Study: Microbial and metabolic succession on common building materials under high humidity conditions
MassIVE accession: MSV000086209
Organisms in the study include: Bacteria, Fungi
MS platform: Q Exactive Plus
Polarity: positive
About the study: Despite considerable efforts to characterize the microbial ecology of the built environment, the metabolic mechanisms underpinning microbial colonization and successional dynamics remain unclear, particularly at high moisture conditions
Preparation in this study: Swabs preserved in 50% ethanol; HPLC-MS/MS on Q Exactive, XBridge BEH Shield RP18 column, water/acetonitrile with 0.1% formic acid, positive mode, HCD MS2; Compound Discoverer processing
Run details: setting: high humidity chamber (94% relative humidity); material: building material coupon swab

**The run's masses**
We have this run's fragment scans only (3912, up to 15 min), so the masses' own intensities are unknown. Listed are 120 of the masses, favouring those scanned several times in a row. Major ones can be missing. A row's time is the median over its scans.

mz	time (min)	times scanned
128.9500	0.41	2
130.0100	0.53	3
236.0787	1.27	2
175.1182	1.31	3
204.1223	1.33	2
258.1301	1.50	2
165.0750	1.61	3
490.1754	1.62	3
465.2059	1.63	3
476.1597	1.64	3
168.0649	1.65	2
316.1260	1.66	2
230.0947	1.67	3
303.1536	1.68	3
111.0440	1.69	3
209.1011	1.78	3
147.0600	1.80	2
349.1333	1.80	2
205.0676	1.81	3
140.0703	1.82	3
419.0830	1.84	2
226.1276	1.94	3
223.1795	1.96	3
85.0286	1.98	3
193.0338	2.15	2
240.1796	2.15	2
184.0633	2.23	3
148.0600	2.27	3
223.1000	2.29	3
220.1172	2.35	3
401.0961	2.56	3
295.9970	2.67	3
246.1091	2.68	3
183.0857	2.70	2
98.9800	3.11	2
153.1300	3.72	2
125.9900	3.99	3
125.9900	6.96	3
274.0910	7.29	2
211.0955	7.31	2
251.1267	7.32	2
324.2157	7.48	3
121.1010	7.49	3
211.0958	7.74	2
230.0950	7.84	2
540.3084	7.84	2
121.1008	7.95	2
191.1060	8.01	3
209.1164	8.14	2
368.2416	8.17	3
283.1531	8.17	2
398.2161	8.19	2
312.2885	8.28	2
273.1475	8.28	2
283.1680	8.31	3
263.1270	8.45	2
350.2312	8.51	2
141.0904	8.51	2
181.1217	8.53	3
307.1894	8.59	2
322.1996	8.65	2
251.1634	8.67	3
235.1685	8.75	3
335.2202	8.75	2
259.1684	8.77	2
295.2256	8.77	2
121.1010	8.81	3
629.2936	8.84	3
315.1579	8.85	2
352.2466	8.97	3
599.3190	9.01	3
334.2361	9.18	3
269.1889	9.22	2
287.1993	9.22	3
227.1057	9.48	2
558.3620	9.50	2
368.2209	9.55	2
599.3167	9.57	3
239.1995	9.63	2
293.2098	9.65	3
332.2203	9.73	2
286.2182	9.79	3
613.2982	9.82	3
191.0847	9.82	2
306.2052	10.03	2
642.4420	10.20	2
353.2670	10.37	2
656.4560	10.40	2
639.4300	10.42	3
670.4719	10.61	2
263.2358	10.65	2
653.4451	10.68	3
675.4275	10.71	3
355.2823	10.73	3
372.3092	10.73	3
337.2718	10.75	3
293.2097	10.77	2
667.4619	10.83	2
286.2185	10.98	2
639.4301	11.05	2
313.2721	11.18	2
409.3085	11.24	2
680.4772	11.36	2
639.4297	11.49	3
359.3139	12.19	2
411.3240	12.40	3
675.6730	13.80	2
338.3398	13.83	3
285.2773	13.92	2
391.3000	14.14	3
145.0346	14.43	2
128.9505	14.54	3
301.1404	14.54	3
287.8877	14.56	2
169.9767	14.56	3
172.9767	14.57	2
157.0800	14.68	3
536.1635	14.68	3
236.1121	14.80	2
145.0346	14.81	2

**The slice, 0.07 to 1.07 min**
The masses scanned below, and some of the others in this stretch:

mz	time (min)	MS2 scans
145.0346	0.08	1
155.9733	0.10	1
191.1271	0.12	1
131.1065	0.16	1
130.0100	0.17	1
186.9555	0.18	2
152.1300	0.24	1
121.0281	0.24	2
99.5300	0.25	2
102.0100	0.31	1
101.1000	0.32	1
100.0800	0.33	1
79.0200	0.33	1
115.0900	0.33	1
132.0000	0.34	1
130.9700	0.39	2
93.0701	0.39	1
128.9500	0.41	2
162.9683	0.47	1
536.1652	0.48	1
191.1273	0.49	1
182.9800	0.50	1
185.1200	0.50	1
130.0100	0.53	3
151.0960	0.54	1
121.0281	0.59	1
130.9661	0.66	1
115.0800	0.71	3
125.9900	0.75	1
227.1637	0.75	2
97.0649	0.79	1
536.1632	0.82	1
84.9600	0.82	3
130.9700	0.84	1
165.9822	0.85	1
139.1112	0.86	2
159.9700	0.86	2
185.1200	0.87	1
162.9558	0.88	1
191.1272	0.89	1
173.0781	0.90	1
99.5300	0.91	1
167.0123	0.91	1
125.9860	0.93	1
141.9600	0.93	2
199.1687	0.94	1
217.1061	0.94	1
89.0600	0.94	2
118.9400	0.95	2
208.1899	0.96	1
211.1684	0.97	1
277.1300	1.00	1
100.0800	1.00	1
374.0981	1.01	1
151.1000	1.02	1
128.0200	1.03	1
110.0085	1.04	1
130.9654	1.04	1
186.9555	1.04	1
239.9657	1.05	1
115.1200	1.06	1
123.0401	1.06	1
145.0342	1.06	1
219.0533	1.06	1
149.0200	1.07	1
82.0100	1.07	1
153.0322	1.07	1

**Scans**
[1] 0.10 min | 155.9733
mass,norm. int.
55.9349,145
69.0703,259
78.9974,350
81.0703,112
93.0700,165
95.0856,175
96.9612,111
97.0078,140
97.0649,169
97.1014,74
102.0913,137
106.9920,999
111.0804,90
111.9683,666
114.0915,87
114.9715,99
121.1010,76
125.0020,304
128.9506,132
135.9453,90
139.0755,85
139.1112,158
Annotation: Unassigned.

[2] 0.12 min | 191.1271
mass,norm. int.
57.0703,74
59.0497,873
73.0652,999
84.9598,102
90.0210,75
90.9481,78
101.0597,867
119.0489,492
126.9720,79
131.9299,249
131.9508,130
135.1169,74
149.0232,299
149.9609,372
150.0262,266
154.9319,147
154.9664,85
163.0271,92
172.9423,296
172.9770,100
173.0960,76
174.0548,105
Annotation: Ion C9H19O4+, likely [M+H]+ of C9H18O4; structure open. (p = 0.90).
Peaks: 101.0597 C5H9O2+ loss of C4H10O2 | 73.0652 C4H9O+ | 59.0497 C3H7O+ | 57.0703 C4H9+

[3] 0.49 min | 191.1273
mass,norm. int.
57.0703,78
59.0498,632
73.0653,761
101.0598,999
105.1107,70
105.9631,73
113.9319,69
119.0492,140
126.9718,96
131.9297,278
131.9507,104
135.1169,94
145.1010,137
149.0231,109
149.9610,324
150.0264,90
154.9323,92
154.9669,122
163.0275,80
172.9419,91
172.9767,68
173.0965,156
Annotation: Ion C9H19O4+, likely [M+H]+ of C9H18O4; structure open. (p = 0.91).
Peaks: 101.0598 C5H9O2+ loss of C4H10O2 | 73.0653 C4H9O+ | 59.0498 C3H7O+ | 57.0703 C4H9+

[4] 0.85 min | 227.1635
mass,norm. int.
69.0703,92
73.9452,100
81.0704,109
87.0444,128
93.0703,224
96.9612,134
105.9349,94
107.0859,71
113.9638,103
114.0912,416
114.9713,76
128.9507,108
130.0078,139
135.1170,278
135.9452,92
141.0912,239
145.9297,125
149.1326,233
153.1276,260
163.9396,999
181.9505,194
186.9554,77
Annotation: Ion C13H23O3+, likely [M+H]+ of C13H22O3; structure open. Much of the strong signal is not assigned to this ion.

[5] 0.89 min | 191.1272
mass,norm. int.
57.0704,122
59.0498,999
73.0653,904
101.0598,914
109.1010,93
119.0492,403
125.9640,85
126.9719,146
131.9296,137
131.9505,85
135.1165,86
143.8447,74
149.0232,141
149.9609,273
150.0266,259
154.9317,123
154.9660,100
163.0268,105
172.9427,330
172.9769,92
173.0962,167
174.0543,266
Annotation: Ion C9H19O4+, likely [M+H]+ of C9H18O4; structure open. (p = 0.90).
Peaks: 109.1010 C8H13+ | 101.0598 C5H9O2+ loss of C4H10O2 | 73.0653 C4H9O+ | 59.0498 C3H7O+ | 57.0704 C4H9+

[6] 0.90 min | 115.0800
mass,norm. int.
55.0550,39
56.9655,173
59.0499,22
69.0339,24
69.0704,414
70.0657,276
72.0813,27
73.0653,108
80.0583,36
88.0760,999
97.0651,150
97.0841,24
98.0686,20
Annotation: No confident match or formula.

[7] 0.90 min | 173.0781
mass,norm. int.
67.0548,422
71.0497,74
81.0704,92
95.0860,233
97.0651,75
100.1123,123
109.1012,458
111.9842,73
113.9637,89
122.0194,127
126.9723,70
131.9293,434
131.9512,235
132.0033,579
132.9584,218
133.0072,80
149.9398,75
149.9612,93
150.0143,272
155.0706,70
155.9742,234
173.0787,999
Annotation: Best ion formula, uncertain: C6H14NaO4+. This ion alone may not settle the call. Much of the strong signal is not assigned to this ion.

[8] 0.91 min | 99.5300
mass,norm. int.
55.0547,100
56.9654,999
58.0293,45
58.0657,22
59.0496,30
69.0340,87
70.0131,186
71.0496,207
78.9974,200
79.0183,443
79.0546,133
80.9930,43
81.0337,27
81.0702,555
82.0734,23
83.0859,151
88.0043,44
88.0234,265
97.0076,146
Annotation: Unassigned.

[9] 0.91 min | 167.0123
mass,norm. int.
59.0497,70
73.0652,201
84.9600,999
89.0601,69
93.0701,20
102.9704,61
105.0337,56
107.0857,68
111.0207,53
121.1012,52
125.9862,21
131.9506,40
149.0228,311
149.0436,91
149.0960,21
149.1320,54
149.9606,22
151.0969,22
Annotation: Low-mass fragments fit 59.0497 C3H7O+.

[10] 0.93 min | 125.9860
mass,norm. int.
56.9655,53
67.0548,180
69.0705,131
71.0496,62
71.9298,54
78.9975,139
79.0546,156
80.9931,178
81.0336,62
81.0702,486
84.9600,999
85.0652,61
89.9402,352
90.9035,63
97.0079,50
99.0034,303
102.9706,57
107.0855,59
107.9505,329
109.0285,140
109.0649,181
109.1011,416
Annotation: Reads as inorganic or metal-containing ion. A better scan would help confirm this. (p = 0.78)

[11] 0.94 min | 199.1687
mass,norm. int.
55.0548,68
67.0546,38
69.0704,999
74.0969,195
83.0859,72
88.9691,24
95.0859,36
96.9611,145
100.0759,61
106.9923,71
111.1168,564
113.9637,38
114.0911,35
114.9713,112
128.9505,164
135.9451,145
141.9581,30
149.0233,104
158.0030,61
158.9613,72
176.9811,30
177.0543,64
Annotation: Ion C12H23O2+, likely [M+H]+ of C12H22O2; structure open. A better scan would help confirm this. (p = 0.89).
Peaks: 111.1168 C8H15+ loss of C4H8O2 | 83.0859 C6H11+ | 69.0704 C5H9+ | 55.0548 C4H7+

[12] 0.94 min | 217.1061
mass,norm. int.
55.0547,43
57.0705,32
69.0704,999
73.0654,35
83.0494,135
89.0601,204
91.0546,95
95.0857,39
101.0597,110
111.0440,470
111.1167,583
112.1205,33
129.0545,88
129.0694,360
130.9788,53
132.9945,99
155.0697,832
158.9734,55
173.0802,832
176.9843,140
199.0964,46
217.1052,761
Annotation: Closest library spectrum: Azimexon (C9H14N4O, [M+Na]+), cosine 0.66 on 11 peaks; too weak to name it. Tentative formulas, best first: C10H17O5+, score 0.89. If right, neutral C10H16O5, [M+H]+. Under C10H17O5+: fragments: 199.0964 C10H15O4+, 173.0802 C8H13O4+, 155.0697 C8H11O3+, 129.0545 C6H9O3+, 111.1167 C8H15+, 111.0440 C6H7O2+, 101.0597 C5H9O2+, 91.0546 C7H7+, 89.0601 C4H9O2+, 83.0494 C5H7O+, 69.0704 C5H9+, 55.0547 C4H7+.

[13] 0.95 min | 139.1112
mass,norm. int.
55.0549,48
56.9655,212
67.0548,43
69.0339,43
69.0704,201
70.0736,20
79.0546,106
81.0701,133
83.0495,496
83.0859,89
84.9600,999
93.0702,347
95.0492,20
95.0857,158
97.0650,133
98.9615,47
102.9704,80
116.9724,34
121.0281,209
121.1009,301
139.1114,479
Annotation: The ion is C9H15O+. (p = 1.00).
Peaks: 139.1114 precursor | 121.1009 C9H13+ loss of H2O | 97.0650 C6H9O+ loss of C3H6 | 95.0857 C7H11+ loss of C2H4O | 93.0702 C7H9+ loss of C2H6O | 83.0859 C6H11+ loss of C3H4O | 83.0495 C5H7O+ loss of C4H8 | 81.0701 C6H9+ loss of C3H6O | 79.0546 C6H7+ loss of C3H8O | 69.0704 C5H9+ loss of C4H6O | 69.0339 C4H5O+ loss of C5H10 | 67.0548 C5H7+ loss of C4H8O | 55.0549 C4H7+ loss of C5H8O
Candidates for C9H14O [M+H]+, with the chance of each: Trans,cis-2,6-Nonadienal, CCC=CCCC=CC=O (0.08) | 7-methyloct-6-en-1-yn-3-ol, C#CC(O)CCC=C(C)C (0.05) | CC(C)C1C=CC(=O)CC1 (0.05) | none of these (0.82)

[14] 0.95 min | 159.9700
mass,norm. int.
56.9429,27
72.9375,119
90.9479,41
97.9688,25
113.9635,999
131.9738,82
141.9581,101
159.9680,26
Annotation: Reads as inorganic or metal-containing ion. (p = 0.80)

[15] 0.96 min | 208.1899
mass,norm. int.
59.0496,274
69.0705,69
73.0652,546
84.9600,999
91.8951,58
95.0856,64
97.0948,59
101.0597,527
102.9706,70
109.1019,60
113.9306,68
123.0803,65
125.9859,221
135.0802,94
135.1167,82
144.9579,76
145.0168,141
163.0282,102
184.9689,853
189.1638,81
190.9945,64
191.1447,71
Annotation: Best ion formula, uncertain: C10H26NO3+. A better scan would help confirm this. Much of the strong signal is not assigned to this ion.

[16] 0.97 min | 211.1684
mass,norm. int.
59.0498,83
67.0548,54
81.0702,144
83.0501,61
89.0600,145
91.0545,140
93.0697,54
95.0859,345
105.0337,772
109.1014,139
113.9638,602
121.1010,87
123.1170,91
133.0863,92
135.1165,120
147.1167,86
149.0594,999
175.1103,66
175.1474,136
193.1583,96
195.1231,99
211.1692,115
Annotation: Ion C13H23O2+, likely [M+H]+ of C13H22O2; structure open.

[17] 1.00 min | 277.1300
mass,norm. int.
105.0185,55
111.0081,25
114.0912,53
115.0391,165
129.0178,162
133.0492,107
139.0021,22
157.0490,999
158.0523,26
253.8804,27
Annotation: Low-mass fragments fit 115.0391 C5H7O3+, 114.0912 C6H12NO+, 105.0185 C3H5O4+.

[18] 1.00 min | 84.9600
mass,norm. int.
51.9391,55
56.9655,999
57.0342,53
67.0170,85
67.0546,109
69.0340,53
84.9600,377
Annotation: Precursor loses CO to 56.9655.

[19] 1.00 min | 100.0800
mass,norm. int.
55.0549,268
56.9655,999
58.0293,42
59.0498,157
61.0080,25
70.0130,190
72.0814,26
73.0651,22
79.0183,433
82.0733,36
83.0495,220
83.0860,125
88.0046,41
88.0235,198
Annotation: Unknown.

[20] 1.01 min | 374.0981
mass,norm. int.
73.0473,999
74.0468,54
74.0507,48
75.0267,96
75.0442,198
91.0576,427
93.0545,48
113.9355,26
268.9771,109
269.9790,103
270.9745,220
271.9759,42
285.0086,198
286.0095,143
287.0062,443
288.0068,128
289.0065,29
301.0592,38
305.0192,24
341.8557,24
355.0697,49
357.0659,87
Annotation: Reads as metal adduct ion. (p = 0.53)

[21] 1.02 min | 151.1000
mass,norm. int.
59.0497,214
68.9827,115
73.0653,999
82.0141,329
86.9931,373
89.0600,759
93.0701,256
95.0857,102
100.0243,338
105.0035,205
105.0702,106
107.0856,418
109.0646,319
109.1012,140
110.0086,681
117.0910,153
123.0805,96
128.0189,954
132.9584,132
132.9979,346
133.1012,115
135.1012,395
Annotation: Low-mass fragments fit 123.0805 C8H11O+, 109.1012 C8H13+, 109.0646 C7H9O+, 107.0856 C8H11+, 105.0702 C8H9+, 95.0857 C7H11+, 93.0701 C7H9+.

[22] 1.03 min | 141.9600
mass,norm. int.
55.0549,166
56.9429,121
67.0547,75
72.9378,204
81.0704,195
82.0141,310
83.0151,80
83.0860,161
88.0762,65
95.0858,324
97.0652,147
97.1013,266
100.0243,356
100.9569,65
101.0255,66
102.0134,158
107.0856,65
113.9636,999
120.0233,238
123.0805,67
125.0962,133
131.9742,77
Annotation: Unknown.

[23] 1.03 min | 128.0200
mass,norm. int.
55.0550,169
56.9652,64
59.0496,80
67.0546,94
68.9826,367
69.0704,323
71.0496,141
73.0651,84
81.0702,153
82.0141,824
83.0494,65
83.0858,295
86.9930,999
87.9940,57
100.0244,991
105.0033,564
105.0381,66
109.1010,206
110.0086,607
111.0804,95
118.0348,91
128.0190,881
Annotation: Probably not a sample metabolite as such: magnesium adduct ion, MgC3H6NO3+. (p = 0.56)

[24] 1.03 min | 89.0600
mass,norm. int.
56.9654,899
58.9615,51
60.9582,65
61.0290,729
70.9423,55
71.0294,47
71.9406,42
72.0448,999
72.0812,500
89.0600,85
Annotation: Precursor loses C2H4 to 61.0290. Low-mass fragments fit 61.0290 C2H5O2+.

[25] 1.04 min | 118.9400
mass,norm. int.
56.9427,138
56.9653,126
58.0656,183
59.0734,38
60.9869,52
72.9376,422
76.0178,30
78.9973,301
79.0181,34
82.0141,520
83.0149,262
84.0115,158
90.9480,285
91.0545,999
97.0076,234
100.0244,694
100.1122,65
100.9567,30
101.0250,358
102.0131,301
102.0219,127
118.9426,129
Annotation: Unassigned.

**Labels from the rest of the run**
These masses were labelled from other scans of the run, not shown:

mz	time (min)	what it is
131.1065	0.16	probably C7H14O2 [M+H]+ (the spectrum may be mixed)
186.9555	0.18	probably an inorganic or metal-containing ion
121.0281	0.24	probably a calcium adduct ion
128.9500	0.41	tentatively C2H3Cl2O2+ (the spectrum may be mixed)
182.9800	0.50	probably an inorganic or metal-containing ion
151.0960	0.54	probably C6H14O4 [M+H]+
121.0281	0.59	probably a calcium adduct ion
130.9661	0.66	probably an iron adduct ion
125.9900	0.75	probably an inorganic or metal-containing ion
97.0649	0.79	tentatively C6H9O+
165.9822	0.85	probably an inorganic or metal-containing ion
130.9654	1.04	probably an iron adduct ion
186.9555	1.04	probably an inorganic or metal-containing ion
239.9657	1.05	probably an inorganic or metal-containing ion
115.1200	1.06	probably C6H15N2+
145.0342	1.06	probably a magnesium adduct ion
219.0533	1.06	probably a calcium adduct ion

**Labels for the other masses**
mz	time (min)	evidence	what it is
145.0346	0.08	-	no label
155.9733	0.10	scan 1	no label
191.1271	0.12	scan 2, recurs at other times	probably C9H18O4 [M+H]+ (perhaps background, or a peak's tail)
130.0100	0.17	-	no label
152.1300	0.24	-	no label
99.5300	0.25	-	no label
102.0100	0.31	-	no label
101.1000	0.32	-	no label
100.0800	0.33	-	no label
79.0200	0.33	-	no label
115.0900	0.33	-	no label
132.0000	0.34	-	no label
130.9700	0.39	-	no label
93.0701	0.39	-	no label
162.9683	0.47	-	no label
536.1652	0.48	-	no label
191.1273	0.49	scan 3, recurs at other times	probably C9H18O4 [M+H]+ (perhaps background, or a peak's tail)
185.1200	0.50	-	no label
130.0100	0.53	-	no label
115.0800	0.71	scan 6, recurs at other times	no label (perhaps background, or a peak's tail)
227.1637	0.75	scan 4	probably C13H22O3 [M+H]+ (the spectrum may be mixed)
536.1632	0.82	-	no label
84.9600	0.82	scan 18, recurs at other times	no label (perhaps background, or a peak's tail)
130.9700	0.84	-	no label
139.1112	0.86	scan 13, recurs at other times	C9H15O+ (perhaps background, or a peak's tail)
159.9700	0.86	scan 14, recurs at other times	probably an inorganic or metal-containing ion (perhaps background, or a peak's tail)
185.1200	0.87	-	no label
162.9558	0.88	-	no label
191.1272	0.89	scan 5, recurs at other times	probably C9H18O4 [M+H]+ (perhaps background, or a peak's tail)
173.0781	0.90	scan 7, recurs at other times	tentatively C6H14NaO4+ (the spectrum may be mixed) (perhaps background, or a peak's tail)
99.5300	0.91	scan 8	no label
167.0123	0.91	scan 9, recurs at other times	no label (perhaps background, or a peak's tail)
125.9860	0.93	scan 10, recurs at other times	probably an inorganic or metal-containing ion (perhaps background, or a peak's tail)
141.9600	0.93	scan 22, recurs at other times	no label (perhaps background, or a peak's tail)
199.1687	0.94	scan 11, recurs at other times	probably C12H22O2 [M+H]+ (perhaps background, or a peak's tail)
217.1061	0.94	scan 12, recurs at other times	no label (perhaps background, or a peak's tail)
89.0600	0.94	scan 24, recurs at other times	no label (perhaps background, or a peak's tail)
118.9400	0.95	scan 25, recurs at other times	no label (perhaps background, or a peak's tail)
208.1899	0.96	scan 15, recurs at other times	tentatively C10H26NO3+ (the spectrum may be mixed) (perhaps background, or a peak's tail)
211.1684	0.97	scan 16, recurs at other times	probably C13H22O2 [M+H]+ (perhaps background, or a peak's tail)
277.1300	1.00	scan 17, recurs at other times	no label (perhaps background, or a peak's tail)
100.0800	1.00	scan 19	no label
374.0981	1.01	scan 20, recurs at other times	probably a metal adduct ion (perhaps background, or a peak's tail)
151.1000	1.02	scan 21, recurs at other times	no label (perhaps background, or a peak's tail)
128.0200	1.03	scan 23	probably a magnesium adduct ion
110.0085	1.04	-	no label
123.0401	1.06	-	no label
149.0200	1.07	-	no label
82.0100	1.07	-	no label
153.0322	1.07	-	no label